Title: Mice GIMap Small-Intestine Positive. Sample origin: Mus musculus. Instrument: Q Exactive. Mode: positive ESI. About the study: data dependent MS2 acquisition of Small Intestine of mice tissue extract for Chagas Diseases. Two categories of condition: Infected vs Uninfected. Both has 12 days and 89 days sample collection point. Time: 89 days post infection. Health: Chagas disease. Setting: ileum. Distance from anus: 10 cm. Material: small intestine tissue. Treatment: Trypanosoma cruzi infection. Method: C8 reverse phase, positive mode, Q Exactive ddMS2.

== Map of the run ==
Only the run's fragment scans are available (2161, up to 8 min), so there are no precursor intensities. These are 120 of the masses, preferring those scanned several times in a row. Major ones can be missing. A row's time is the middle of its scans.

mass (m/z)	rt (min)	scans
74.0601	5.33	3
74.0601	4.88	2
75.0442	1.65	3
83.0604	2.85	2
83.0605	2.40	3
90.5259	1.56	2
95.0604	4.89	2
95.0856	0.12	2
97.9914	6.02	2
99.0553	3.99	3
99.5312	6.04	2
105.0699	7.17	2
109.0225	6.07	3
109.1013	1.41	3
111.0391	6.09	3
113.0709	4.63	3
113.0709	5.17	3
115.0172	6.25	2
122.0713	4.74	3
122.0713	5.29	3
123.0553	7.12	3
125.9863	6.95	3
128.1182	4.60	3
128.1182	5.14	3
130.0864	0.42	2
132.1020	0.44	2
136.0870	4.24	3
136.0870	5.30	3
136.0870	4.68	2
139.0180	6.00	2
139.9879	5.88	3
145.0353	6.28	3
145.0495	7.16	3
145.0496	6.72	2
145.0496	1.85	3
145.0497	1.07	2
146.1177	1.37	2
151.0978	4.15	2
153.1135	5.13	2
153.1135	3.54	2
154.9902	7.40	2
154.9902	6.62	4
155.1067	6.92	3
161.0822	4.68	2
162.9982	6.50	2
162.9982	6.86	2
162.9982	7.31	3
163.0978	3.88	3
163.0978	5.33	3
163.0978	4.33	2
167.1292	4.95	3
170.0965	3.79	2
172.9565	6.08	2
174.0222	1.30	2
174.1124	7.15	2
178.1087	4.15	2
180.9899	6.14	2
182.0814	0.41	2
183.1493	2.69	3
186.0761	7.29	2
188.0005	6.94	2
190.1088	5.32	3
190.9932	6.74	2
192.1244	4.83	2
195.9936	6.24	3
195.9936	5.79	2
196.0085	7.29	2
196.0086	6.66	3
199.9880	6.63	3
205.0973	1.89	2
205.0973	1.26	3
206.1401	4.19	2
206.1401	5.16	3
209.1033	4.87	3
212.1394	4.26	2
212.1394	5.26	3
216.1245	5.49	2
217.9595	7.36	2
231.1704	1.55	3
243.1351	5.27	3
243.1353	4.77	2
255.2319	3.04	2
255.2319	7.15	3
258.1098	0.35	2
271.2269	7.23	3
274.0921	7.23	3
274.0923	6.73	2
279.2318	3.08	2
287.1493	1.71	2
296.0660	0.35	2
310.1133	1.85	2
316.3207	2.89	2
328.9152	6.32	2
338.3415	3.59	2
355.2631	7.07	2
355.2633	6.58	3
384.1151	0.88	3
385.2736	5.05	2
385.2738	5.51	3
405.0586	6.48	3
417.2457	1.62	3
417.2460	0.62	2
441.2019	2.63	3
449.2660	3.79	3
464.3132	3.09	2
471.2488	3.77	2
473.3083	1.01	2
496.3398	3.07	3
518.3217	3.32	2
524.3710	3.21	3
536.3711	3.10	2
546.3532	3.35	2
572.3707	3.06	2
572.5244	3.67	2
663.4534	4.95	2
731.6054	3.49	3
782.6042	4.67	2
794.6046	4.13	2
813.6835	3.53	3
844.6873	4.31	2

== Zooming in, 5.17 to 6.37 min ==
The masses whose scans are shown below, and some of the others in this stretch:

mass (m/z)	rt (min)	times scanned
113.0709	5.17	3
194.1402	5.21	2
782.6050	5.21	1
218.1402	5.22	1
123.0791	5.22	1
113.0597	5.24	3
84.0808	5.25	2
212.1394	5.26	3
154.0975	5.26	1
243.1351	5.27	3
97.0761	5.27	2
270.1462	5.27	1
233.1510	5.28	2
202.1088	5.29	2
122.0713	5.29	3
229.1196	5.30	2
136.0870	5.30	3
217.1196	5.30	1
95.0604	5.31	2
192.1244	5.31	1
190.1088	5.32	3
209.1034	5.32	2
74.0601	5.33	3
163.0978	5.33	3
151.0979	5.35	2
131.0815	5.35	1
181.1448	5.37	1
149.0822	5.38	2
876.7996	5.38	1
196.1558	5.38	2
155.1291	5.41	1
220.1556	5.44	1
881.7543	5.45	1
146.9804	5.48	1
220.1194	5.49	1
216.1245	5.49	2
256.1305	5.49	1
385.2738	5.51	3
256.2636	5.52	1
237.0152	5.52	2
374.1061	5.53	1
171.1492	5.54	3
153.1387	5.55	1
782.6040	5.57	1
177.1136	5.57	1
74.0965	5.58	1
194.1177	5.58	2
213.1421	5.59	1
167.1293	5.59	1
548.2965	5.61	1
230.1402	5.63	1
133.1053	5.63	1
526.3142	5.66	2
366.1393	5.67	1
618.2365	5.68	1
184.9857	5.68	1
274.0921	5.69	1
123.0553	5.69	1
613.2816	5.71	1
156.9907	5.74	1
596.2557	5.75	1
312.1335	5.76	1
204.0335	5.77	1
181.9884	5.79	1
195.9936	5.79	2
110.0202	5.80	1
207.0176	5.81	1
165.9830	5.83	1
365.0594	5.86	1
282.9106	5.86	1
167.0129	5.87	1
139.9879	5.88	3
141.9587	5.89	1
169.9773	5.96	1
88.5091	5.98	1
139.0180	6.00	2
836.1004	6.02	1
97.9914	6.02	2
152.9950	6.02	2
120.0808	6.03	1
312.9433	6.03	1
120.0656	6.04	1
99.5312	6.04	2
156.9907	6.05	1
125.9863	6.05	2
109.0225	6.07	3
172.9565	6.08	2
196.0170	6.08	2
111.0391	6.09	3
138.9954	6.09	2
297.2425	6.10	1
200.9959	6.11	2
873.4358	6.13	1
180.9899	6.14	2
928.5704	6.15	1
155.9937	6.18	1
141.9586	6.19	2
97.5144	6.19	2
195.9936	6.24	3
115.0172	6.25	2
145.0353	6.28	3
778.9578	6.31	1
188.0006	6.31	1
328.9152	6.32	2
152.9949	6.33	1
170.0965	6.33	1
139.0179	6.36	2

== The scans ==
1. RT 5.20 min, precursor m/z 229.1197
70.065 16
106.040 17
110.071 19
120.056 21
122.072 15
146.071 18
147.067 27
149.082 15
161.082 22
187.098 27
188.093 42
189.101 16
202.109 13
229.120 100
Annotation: Tentative composition C11H13N6+.
Peaks:
- 70.065 C4H8N+
- 106.040 C5H4N3+
- 110.071 C5H8N3+
- 120.056 C6H6N3+
- 122.072 C6H8N3+
- 146.071 C8H8N3+ loss of C3H5N3
- 147.067 C7H7N4+ loss of C4H6N2
- 149.082 C7H9N4+ loss of C4H4N2
- 161.082 C8H9N4+ loss of C3H4N2
- 187.098 C10H11N4+ loss of CH2N2
- 188.093 C9H10N5+ loss of C2H3N
- 189.101 C9H11N5+•
- 202.109 C10H12N5+ loss of HCN
- 229.120 C11H13N6+ precursor

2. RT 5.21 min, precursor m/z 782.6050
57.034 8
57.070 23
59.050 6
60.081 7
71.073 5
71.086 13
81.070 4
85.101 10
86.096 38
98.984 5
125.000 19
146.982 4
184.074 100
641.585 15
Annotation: Tentative composition C45H85NO7P+. This ion alone may not settle the call.
Peaks:
- 57.034 C3H5O+
- 57.070 C4H9+
- 59.050 C3H7O+
- 60.081 C3H10N+
- 71.086 C5H11+
- 85.101 C6H13+
- 86.096 C5H12N+
- 98.984 H4O4P+
- 125.000 C2H6O4P+
- 184.074 C5H15NO4P+

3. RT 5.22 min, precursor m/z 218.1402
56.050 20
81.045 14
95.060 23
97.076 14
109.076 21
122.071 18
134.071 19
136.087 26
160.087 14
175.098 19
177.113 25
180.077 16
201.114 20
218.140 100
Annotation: Composition C11H16N5+; not identified further. A better scan would help confirm this.
Peaks:
- 56.050 C3H6N+
- 81.045 C4H5N2+
- 95.060 C5H7N2+
- 97.076 C5H9N2+
- 109.076 C6H9N2+
- 122.071 C6H8N3+ loss of C5H8N2
- 134.071 C7H8N3+ loss of C4H8N2
- 136.087 C7H10N3+ loss of C4H6N2
- 160.087 C9H10N3+ loss of C2H6N2
- 175.098 C9H11N4+ loss of C2H5N
- 201.114 C11H13N4+ loss of NH3
- 218.140 C11H16N5+ precursor

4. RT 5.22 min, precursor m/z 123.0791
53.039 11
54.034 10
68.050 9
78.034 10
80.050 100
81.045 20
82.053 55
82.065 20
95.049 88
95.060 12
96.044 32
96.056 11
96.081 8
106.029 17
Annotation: Fragments with one fitting formula: 96.056 C4H6N3+, 95.060 C5H7N2+, 95.049 C6H7O+, 82.065 C5H8N+, 81.045 C4H5N2+, 80.050 C5H6N+, 78.034 C5H4N+, 68.050 C4H6N+, 54.034 C3H4N+, 53.039 C4H5+.

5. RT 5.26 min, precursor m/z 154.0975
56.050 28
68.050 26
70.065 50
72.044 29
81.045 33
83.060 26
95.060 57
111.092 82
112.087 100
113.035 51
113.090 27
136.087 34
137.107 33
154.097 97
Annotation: Likely formula C7H11N3O ([M+H]+, ion C7H12N3O+).
Peaks:
- 56.050 C3H6N+ loss of C4H6N2O
- 68.050 C4H6N+ loss of C3H6N2O
- 70.065 C4H8N+ loss of C3H4N2O
- 72.044 C3H6NO+ loss of C4H6N2
- 81.045 C4H5N2+ loss of C3H7NO
- 83.060 C4H7N2+ loss of C3H5NO
- 95.060 C5H7N2+ loss of C2H5NO
- 111.092 C6H11N2+ loss of HNCO
- 112.087 C5H10N3+ loss of C2H2O
- 136.087 C7H10N3+ loss of H2O
- 154.097 C7H12N3O+ precursor
Structure candidates for C7H11N3O [M+H]+, most likely first:
- N-Acetylhistamine, CC(=O)NCCc1c[nH]cn1 (0.37)
- something else (0.63)

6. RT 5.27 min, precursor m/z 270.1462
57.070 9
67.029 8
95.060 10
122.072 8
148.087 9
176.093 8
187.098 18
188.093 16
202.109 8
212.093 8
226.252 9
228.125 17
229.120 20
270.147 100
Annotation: Tentative composition C13H16N7+. This ion alone may not settle the call.
Peaks:
- 57.070 C4H9+
- 67.029 C3H3N2+
- 95.060 C5H7N2+
- 122.072 C6H8N3+
- 148.087 C8H10N3+
- 176.093 C8H10N5+ loss of C5H6N2
- 187.098 C10H11N4+ loss of C3H5N3
- 188.093 C9H10N5+ loss of C4H6N2
- 202.109 C10H12N5+ loss of C3H4N2
- 212.093 C11H10N5+ loss of C2H6N2
- 228.125 C12H14N5+ loss of CH2N2
- 229.120 C11H13N6+ loss of C2H3N
- 270.147 C13H16N7+ precursor

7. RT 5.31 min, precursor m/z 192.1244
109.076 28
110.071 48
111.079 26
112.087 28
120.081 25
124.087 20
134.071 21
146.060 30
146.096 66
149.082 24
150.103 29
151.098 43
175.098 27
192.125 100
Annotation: Tentative composition C9H14N5+.
Peaks:
- 109.076 C6H9N2+ loss of C3H5N3
- 110.071 C5H8N3+ loss of C4H6N2
- 112.087 C5H10N3+ loss of C4H4N2
- 124.087 C6H10N3+ loss of C3H4N2
- 134.071 C7H8N3+ loss of C2H6N2
- 149.082 C7H9N4+ loss of C2H5N
- 150.103 C8H12N3+ loss of CH2N2
- 151.098 C7H11N4+ loss of C2H3N
- 175.098 C9H11N4+ loss of NH3
- 192.125 C9H14N5+ precursor

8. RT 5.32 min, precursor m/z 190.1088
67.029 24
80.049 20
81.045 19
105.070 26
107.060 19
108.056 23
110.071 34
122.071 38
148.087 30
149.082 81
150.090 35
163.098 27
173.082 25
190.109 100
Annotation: Tentative composition C9H12N5+. A better scan would help confirm this.
Peaks:
- 67.029 C3H3N2+
- 80.049 C5H6N+
- 81.045 C4H5N2+
- 107.060 C6H7N2+ loss of C3H5N3
- 108.056 C5H6N3+ loss of C4H6N2
- 110.071 C5H8N3+ loss of C4H4N2
- 122.071 C6H8N3+ loss of C3H4N2
- 148.087 C8H10N3+ loss of CH2N2
- 149.082 C7H9N4+ loss of C2H3N
- 150.090 C7H10N4+•
- 163.098 C8H11N4+ loss of HCN
- 173.082 C9H9N4+ loss of NH3
- 190.109 C9H12N5+ precursor

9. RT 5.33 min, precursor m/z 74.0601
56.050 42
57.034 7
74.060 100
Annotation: Tentatively Aminoacetone, CC(=O)CN (C3H7NO, [M+H]+).
Peaks:
- 56.050 C3H6N+ loss of H2O
- 57.034 C3H5O+ loss of NH3
- 74.060 C3H8NO+ precursor
Structure candidates for C3H7NO [M+H]+, most likely first:
- Aminoacetone, CC(=O)CN (0.52)
- something else (0.48)

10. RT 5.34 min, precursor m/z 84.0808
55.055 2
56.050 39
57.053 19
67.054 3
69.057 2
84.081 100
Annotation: Likely formula C5H9N ([M+H]+, ion C5H10N+).
Peaks:
- 55.055 C4H7+ loss of CH3N
- 56.050 C3H6N+ loss of C2H4
- 67.054 C5H7+ loss of NH3
- 84.081 C5H10N+ precursor

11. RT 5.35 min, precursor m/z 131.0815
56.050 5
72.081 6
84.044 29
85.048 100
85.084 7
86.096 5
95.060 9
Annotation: Likely formula C5H10N2O2 ([M+H]+, ion C5H11N2O2+). Some main peaks are unassigned, so the spectrum may be mixed.

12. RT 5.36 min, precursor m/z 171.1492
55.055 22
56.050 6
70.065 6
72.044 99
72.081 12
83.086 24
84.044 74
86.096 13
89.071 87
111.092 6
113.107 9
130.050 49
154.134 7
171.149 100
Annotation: Tentative composition C9H19N2O+.
Peaks:
- 55.055 C4H7+
- 56.050 C3H6N+
- 70.065 C4H8N+
- 72.044 C3H6NO+ loss of C6H13N
- 72.081 C4H10N+ loss of C5H9NO
- 83.086 C6H11+ loss of C3H8N2O
- 84.044 C4H6NO+ loss of C5H13N
- 86.096 C5H12N+ loss of C4H7NO
- 89.071 C3H9N2O+ loss of C6H10
- 111.092 C6H11N2+ loss of C3H8O
- 113.107 C6H13N2+ loss of C3H6O
- 171.149 C9H19N2O+ precursor

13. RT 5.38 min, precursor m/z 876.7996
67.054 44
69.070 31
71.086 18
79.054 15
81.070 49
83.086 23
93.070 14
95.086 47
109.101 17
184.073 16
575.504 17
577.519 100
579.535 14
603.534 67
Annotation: Level 3: TG 52:2 | C55H102O6 | [M+NH4]+. Sum composition; the individual chains are not resolved.
Peaks:
- 67.054 C5H7+
- 69.070 C5H9+
- 71.086 C5H11+
- 79.054 C6H7+
- 81.070 C6H9+
- 83.086 C6H11+
- 93.070 C7H9+
- 95.086 C7H11+
- 109.101 C8H13+
- 575.504 C37H67O4+
- 577.519 C37H69O4+
- 579.535 C37H71O4+
- 603.534 C39H71O4+

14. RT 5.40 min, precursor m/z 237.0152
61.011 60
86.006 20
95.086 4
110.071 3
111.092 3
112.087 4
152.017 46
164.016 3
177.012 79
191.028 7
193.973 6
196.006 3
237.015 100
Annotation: Tentatively 2-(4,5-dihydro-1,3-thiazol-2-yl)-1,3-benzothiazol-6-ol, Oc1ccc2nc(C3=NCCS3)sc2c1 (C10H8N2OS2, [M+H]+). Class: Benzothiazoles.
Peaks:
- 61.011 C2H5S+
- 86.006 C3H4NS+
- 152.017 C7H6NOS+ loss of C3H3NS
- 164.016 C8H6NOS+ loss of C2H3NS
- 177.012 C8H5N2OS+ loss of C2H4S
- 191.028 C9H7N2OS+ loss of CH2S
- 237.015 C10H9N2OS2+ precursor
Structure candidates for C10H8N2OS2 [M+H]+, most likely first:
- 2-(4,5-dihydro-1,3-thiazol-2-yl)-1,3-benzothiazol-6-ol, Oc1ccc2nc(C3=NCCS3)sc2c1 (0.53)
- something else (0.47)

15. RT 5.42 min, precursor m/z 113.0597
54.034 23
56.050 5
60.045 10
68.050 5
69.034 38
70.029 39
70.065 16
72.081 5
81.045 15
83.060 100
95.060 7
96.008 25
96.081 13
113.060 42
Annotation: Fragments with one fitting formula: 83.060 C4H7N2+, 81.045 C4H5N2+, 70.029 C3H4NO+, 69.034 C4H5O+, 56.050 C3H6N+, 54.034 C3H4N+.

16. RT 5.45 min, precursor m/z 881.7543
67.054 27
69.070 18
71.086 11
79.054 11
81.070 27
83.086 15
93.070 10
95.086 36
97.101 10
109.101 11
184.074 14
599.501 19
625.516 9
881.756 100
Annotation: Appears at about the same time as scan 13, and together they fit one molecule, C55H102O6, as [M+NH4]+ there and [M+Na]+ here. From this scan alone: Fragments with one fitting formula: 109.101 C8H13+, 97.101 C7H13+, 95.086 C7H11+, 93.070 C7H9+, 83.086 C6H11+, 81.070 C6H9+, 79.054 C6H7+, 71.086 C5H11+, 69.070 C5H9+, 67.054 C5H7+.

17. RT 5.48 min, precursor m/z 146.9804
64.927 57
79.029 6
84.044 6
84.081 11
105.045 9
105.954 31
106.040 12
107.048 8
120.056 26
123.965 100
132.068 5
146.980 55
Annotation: Likely magnesium adduct ion: MgC2H4N2O2Cl+.

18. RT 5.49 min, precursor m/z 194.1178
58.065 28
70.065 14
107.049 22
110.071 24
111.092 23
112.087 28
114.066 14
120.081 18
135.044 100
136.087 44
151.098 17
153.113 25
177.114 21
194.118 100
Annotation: Composition C11H16NO2+; not identified further.

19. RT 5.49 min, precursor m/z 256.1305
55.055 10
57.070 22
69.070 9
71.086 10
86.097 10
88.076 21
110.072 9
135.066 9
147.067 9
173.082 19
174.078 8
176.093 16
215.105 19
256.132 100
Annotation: Composition C12H14N7+; not identified further. This ion alone may not settle the call.
Peaks:
- 55.055 C4H7+
- 57.070 C4H9+
- 69.070 C5H9+
- 110.072 C5H8N3+
- 135.066 C6H7N4+
- 147.067 C7H7N4+
- 173.082 C9H9N4+ loss of C3H5N3
- 174.078 C8H8N5+ loss of C4H6N2
- 176.093 C8H10N5+ loss of C4H4N2
- 215.105 C10H11N6+ loss of C2H3N
- 256.132 C12H14N7+ precursor

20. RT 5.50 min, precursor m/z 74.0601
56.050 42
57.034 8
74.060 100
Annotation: Tentatively Aminoacetone, CC(=O)CN (C3H7NO, [M+H]+).
Peaks:
- 56.050 C3H6N+ loss of H2O
- 57.034 C3H5O+ loss of NH3
- 74.060 C3H8NO+ precursor
Structure candidates for C3H7NO [M+H]+, most likely first:
- Aminoacetone, CC(=O)CN (0.52)
- something else (0.48)

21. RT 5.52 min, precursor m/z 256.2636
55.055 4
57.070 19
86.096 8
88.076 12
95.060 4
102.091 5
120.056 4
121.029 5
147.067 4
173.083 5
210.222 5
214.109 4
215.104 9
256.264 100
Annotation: Likely formula C16H33NO ([M+H]+, ion C16H34NO+).
Peaks:
- 55.055 C4H7+
- 57.070 C4H9+
- 86.096 C5H12N+
- 88.076 C4H10NO+
- 102.091 C5H12NO+
- 210.222 C14H28N+ loss of C2H6O
- 256.264 C16H34NO+ precursor

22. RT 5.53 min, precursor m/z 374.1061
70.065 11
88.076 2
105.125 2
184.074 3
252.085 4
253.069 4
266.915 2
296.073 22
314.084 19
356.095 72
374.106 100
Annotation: Likely formula C13H21NO10 ([M+Na]+, ion C13H21NNaO10+). Class: Organooxygen compounds.
Peaks:
- 70.065 C4H8N+
- 252.085 C10H15NNaO5+
- 253.069 C10H14NaO6+
- 296.073 C11H15NNaO7+ loss of C2H6O3
- 314.084 C11H17NNaO8+ loss of C2H4O2
- 356.095 C13H19NNaO9+ loss of H2O
- 374.106 C13H21NNaO10+ precursor
Structure candidates for C13H21NO10 [M+Na]+, most likely first:
- N-Acetyl-9-O-acetylneuraminic acid, CC(=O)NC1C(O)CC(O)(C(=O)O)OC1C(O)C(O)COC(C)=O (0.21)
- CC(=O)NC1C(OC(C)=O)CC(O)(C(=O)O)OC1C(O)C(O)CO (0.18)
- 7-O-Acetyl-N-acetylneuraminic acid, CC(=O)NC1C(O)CC(O)(C(=O)O)OC1C(OC(C)=O)C(O)CO (0.11)
- CC(=O)N(C(C)=O)C1C(O)CC(O)(C(=O)O)OC1C(O)C(O)CO (0.04)
- something else (0.46)

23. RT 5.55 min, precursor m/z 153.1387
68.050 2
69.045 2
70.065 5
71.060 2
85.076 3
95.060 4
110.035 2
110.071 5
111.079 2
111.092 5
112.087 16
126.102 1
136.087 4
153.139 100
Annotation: Composition C9H17N2+; not identified further.

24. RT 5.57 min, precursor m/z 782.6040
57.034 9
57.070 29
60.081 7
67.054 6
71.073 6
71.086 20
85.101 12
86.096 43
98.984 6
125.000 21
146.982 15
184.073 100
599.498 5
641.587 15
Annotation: Tentative composition C45H85NO7P+. This ion alone may not settle the call.
Peaks:
- 57.034 C3H5O+
- 57.070 C4H9+
- 60.081 C3H10N+
- 67.054 C5H7+
- 71.086 C5H11+
- 85.101 C6H13+
- 86.096 C5H12N+
- 98.984 H4O4P+
- 125.000 C2H6O4P+
- 184.073 C5H15NO4P+
- 641.587 C43H77O3+

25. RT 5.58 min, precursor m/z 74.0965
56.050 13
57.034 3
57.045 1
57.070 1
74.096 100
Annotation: Tentative composition C4H12N+.

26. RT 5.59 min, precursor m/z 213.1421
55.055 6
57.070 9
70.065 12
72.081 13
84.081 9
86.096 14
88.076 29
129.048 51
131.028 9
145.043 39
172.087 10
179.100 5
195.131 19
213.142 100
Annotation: Tentative composition C11H21N2S+.
Peaks:
- 55.055 C4H7+
- 57.070 C4H9+
- 70.065 C4H8N+
- 72.081 C4H10N+
- 84.081 C5H10N+
- 86.096 C5H12N+
- 129.048 C5H9N2S+ loss of C6H12
- 213.142 C11H21N2S+ precursor

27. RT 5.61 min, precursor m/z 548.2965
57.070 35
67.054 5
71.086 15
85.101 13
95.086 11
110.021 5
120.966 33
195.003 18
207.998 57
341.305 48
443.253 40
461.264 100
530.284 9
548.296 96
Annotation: Likely the lipid LPS 18:0 (C24H48NO9P, [M+Na]+).
Peaks:
- 57.070 C4H9+
- 67.054 C5H7+
- 71.086 C5H11+
- 85.101 C6H13+
- 95.086 C7H11+
- 110.021 C3H5NNaO2+
- 195.003 C3H9NaO6P+
- 207.998 C3H8NNaO6P+
- 341.305 C21H41O3+
- 443.253 C21H41NaO6P+
- 461.264 C21H43NaO7P+ loss of C3H5NO2
- 530.284 C24H46NNaO8P+ loss of H2O
- 548.296 C24H48NNaO9P+ precursor

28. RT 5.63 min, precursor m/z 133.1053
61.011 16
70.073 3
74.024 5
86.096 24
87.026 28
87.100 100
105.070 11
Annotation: Composition C6H14NO2+; not identified further. The selected precursor is its M+1 isotope peak.

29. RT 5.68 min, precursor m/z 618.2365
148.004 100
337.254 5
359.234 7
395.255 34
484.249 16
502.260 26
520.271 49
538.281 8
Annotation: Tentatively 3-Sulfocholyltaurine, CC(CCC(=O)NCCS(=O)(=O)O)C1CCC2C3C(O)CC4CC(OS(=O)(=O)O)CCC4(C)C3CC(O)C12C or a related isomer (C26H45NO10S2, [M+Na]+). Class: Steroids and steroid derivatives.
Peaks:
- 502.260 C25H42O8S+•
- 520.271 C26H43NNaO6S+ loss of H2O4S
- 538.281 C26H45NNaO7S+ loss of SO3
Structure candidates for C26H45NO10S2 [M+Na]+, most likely first:
- 3-Sulfocholyltaurine, CC(CCC(=O)NCCS(=O)(=O)O)C1CCC2C3C(O)CC4CC(OS(=O)(=O)O)CCC4(C)C3CC(O)C12C (0.14)
- CC(CCC(=O)NCCS(=O)(=O)O)C1CCC2C3C(OS(=O)(=O)O)CC4CC(O)CCC4(C)C3CC(O)C12C (0.09)
- CC(CCC(=O)NCCS(=O)(=O)O)C1CCC2C3C(OS(=O)(=O)O)C(O)C4CC(O)CCC4(C)C3CCC12C (0.07)
- something else (0.70)

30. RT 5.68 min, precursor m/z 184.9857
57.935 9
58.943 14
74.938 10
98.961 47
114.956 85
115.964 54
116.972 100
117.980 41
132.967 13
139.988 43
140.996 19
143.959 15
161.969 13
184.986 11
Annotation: Reads as inorganic or metal-containing ion.

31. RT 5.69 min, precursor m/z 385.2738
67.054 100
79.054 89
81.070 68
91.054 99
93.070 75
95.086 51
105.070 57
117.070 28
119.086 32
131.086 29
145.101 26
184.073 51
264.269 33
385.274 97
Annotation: Fragments with one fitting formula: 145.101 C11H13+, 131.086 C10H11+, 119.086 C9H11+, 117.070 C9H9+, 105.070 C8H9+, 95.086 C7H11+, 93.070 C7H9+, 91.054 C7H7+, 81.070 C6H9+, 79.054 C6H7+, 67.054 C5H7+.

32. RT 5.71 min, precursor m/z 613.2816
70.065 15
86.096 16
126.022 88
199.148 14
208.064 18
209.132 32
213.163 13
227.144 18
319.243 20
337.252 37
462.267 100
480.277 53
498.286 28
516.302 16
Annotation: Elutes with scan 29, and the two masses fit one molecule, C26H45NO10S2, as [M+Na]+ there and [M+NH4]+ here. So this ion is probably C26H49N2O10S2+.
Peaks:
- 70.065 C4H8N+
- 86.096 C5H12N+
- 126.022 C2H8NO3S+
- 199.148 C15H19+
- 208.064 C7H14NO4S+
- 213.163 C16H21+
- 227.144 C16H19O+

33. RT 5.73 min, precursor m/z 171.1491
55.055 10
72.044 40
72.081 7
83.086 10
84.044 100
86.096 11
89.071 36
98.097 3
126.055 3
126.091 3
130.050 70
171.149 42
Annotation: Tentative composition C9H19N2O+.
Peaks:
- 55.055 C4H7+
- 72.044 C3H6NO+ loss of C6H13N
- 72.081 C4H10N+ loss of C5H9NO
- 83.086 C6H11+ loss of C3H8N2O
- 84.044 C4H6NO+ loss of C5H13N
- 86.096 C5H12N+ loss of C4H7NO
- 89.071 C3H9N2O+ loss of C6H10
- 171.149 C9H19N2O+ precursor

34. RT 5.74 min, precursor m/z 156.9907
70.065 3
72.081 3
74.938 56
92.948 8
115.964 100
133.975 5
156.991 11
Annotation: Reads as inorganic or metal-containing ion.

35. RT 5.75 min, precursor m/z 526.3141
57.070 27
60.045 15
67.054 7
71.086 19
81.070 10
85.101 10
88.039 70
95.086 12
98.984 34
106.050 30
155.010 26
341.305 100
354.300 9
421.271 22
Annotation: Tentatively the lipid LPS 18:0 (C24H48NO9P, [M+H]+).
Peaks:
- 57.070 C4H9+
- 60.045 C2H6NO+
- 67.054 C5H7+
- 71.086 C5H11+
- 81.070 C6H9+
- 85.101 C6H13+
- 88.039 C3H6NO2+
- 95.086 C7H11+
- 98.984 H4O4P+
- 106.050 C3H8NO3+
- 155.010 C3H8O5P+
- 341.305 C21H41O3+
- 354.300 C21H40NO3+
- 421.271 C21H42O6P+

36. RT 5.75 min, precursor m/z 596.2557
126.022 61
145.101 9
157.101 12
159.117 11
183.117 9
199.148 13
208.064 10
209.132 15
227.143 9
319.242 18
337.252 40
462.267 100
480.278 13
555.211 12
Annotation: Elutes with scan 29, and together they fit one molecule, C26H45NO10S2, as [M+Na]+ there and [M+H]+ here. The ion is then C26H46NO10S2+.
Peaks:
- 126.022 C2H8NO3S+
- 145.101 C11H13+
- 157.101 C12H13+
- 159.117 C12H15+
- 183.117 C14H15+
- 199.148 C15H19+
- 208.064 C7H14NO4S+
- 209.132 C16H17+
- 227.143 C16H19O+
- 319.242 C24H31+
- 337.252 C24H33O+

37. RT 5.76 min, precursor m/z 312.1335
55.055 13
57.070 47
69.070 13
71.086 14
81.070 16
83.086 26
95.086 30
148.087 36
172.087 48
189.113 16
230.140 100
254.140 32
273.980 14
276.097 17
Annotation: Tentative composition C17H18N3O3+. The call may need more than this one scan.
Peaks:
- 55.055 C4H7+
- 57.070 C4H9+
- 69.070 C5H9+
- 71.086 C5H11+
- 81.070 C6H9+
- 83.086 C6H11+
- 95.086 C7H11+
- 148.087 C8H10N3+
- 172.087 C10H10N3+

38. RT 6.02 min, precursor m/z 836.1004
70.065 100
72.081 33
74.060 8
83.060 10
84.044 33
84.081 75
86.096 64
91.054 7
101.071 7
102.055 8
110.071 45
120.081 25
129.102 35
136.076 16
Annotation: Fragments with one fitting formula: 136.076 C8H10NO+, 129.102 C6H13N2O+, 120.081 C8H10N+, 110.071 C5H8N3+, 102.055 C4H8NO2+, 101.071 C4H9N2O+, 91.054 C7H7+, 86.096 C5H12N+, 84.081 C5H10N+, 84.044 C4H6NO+, 83.060 C4H7N2+, 74.060 C3H8NO+, 72.081 C4H10N+, 70.065 C4H8N+.

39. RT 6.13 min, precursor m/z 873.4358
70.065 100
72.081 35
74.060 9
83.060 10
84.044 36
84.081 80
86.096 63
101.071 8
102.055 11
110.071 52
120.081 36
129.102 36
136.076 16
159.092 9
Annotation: Fragments with one fitting formula: 159.092 C10H11N2+, 136.076 C8H10NO+, 129.102 C6H13N2O+, 120.081 C8H10N+, 110.071 C5H8N3+, 102.055 C4H8NO2+, 101.071 C4H9N2O+, 86.096 C5H12N+, 84.081 C5H10N+, 84.044 C4H6NO+, 83.060 C4H7N2+, 74.060 C3H8NO+, 72.081 C4H10N+, 70.065 C4H8N+.

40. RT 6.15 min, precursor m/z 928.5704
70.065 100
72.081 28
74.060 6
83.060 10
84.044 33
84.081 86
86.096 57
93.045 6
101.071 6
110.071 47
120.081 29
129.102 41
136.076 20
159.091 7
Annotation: Fragments with one fitting formula: 159.091 C10H11N2+, 136.076 C8H10NO+, 129.102 C6H13N2O+, 120.081 C8H10N+, 110.071 C5H8N3+, 101.071 C4H9N2O+, 93.045 C5H5N2+, 86.096 C5H12N+, 84.081 C5H10N+, 84.044 C4H6NO+, 83.060 C4H7N2+, 74.060 C3H8NO+, 72.081 C4H10N+, 70.065 C4H8N+.

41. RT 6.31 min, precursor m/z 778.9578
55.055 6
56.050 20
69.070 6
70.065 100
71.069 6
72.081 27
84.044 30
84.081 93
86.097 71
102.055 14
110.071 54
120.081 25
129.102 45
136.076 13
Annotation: Fragments with one fitting formula: 136.076 C8H10NO+, 129.102 C6H13N2O+, 120.081 C8H10N+, 110.071 C5H8N3+, 102.055 C4H8NO2+, 86.097 C5H12N+, 84.081 C5H10N+, 84.044 C4H6NO+, 72.081 C4H10N+, 70.065 C4H8N+, 69.070 C5H9+, 56.050 C3H6N+, 55.055 C4H7+.

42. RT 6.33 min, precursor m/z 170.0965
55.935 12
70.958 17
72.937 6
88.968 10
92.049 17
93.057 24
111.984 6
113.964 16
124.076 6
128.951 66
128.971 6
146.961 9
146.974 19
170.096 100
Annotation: Composition C12H12N+; not identified further. Some main peaks are unassigned, so the spectrum may be mixed.

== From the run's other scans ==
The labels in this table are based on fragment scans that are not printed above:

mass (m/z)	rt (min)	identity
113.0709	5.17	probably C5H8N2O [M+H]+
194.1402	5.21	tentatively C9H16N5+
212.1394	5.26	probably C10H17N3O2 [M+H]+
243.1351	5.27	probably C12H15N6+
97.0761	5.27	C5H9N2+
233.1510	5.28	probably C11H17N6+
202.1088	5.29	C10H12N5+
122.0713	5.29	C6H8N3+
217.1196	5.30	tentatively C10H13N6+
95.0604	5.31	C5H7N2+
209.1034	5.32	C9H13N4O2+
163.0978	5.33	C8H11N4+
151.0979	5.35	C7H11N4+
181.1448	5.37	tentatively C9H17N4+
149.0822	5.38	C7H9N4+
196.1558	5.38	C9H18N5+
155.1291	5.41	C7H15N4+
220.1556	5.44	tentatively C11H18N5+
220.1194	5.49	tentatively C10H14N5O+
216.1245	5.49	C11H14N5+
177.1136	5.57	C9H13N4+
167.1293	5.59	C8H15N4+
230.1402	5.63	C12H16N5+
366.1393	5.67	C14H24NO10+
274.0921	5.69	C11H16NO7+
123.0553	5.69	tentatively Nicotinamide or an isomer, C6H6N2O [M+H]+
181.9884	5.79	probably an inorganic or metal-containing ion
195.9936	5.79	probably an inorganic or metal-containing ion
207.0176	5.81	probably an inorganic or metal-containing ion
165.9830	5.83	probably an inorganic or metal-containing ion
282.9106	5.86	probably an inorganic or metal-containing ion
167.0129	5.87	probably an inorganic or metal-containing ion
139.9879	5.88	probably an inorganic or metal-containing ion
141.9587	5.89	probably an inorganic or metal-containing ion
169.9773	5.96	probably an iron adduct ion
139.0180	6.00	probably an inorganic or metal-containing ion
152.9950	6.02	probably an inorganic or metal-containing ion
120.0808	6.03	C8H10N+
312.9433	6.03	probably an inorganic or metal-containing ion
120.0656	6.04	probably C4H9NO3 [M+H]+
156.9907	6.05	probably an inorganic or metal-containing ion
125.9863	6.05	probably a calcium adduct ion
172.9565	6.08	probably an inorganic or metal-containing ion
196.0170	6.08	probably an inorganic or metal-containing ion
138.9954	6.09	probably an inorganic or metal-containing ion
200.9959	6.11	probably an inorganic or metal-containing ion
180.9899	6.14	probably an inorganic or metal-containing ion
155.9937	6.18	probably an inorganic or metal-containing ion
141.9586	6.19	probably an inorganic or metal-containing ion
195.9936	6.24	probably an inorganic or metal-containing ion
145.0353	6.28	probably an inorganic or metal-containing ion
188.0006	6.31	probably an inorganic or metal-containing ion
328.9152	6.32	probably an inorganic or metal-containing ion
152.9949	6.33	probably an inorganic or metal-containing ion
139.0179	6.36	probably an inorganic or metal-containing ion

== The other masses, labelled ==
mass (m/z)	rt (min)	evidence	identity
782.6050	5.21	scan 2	tentatively C45H85NO7P+
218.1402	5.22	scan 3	probably C11H16N5+
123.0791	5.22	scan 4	unlabelled
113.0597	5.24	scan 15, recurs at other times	unlabelled (perhaps background, or a peak's tail)
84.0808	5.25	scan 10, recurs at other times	probably C5H9N [M+H]+ (perhaps background, or a peak's tail)
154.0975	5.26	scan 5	probably C7H11N3O [M+H]+
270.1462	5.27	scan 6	tentatively C13H16N7+
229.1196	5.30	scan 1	tentatively C11H13N6+
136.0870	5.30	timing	probably [M+H-H2O]+ of the molecule that gives 154.0975 (C7H11N3O)
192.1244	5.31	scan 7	tentatively C9H14N5+
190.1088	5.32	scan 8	tentatively C9H12N5+
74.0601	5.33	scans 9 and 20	tentatively Aminoacetone, C3H7NO [M+H]+
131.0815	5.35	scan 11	probably C5H10N2O2 [M+H]+ (the spectrum may be mixed)
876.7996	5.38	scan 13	TG 52:2, C55H102O6 [M+NH4]+
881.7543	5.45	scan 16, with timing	probably [M+Na]+ of the molecule that gives 876.7996 (TG 52:2)
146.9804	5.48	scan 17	probably a magnesium adduct ion
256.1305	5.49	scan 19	probably C12H14N7+
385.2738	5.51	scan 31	unlabelled
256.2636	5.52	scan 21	probably C16H33NO [M+H]+
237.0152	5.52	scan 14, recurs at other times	tentatively 2-(4,5-dihydro-1,3-thiazol-2-yl)-1,3-benzothiazol-6-ol, C10H8N2OS2 [M+H]+ (perhaps background, or a peak's tail)
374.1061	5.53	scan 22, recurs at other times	probably C13H21NO10 [M+Na]+ (perhaps background, or a peak's tail)
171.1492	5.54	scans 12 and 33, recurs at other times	tentatively C9H19N2O+ (perhaps background, or a peak's tail)
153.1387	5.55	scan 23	probably C9H17N2+
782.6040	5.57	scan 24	tentatively C45H85NO7P+
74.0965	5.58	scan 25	tentatively C4H12N+
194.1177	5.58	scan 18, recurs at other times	probably C11H16NO2+ (perhaps background, or a peak's tail)
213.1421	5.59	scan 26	tentatively C11H21N2S+
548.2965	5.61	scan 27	likely LPS 18:0, C24H48NO9P [M+Na]+
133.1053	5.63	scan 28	perhaps an isotope peak of C6H14NO2+
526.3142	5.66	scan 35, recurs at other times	tentatively LPS 18:0, C24H48NO9P [M+H]+ (perhaps background, or a peak's tail)
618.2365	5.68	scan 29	tentatively 3-Sulfocholyltaurine or an isomer, C26H45NO10S2 [M+Na]+
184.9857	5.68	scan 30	probably an inorganic or metal-containing ion
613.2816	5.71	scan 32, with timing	probably [M+NH4]+ of the molecule that gives 618.2365 (tentatively 3-Sulfocholyltaurine or an isomer)
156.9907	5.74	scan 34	probably an inorganic or metal-containing ion
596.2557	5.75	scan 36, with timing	probably [M+H]+ of the molecule that gives 618.2365 (tentatively 3-Sulfocholyltaurine or an isomer)
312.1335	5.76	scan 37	tentatively C17H18N3O3+
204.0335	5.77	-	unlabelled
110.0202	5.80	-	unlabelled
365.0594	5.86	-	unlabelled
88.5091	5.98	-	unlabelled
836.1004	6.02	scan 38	unlabelled
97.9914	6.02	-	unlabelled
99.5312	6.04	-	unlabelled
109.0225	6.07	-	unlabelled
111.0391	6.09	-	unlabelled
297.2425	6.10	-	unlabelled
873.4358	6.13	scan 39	unlabelled
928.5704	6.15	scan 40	unlabelled
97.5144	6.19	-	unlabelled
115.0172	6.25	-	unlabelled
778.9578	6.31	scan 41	unlabelled
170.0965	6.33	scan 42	probably C12H12N+ (the spectrum may be mixed)

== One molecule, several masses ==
- At 5.26 min, 2 masses probably come from one molecule, C7H11N3O: 154.0975 [M+H]+ and 136.0870 [M+H-H2O]+.
- At 5.38 min, 2 masses probably come from one molecule, TG 52:2 (C55H102O6): 876.7996 [M+NH4]+ and 881.7543 [M+Na]+.
- At 5.68 min, 3 masses probably come from one molecule, tentatively 3-Sulfocholyltaurine or an isomer (C26H45NO10S2): 618.2365 [M+Na]+, 596.2557 [M+H]+ and 613.2816 [M+NH4]+.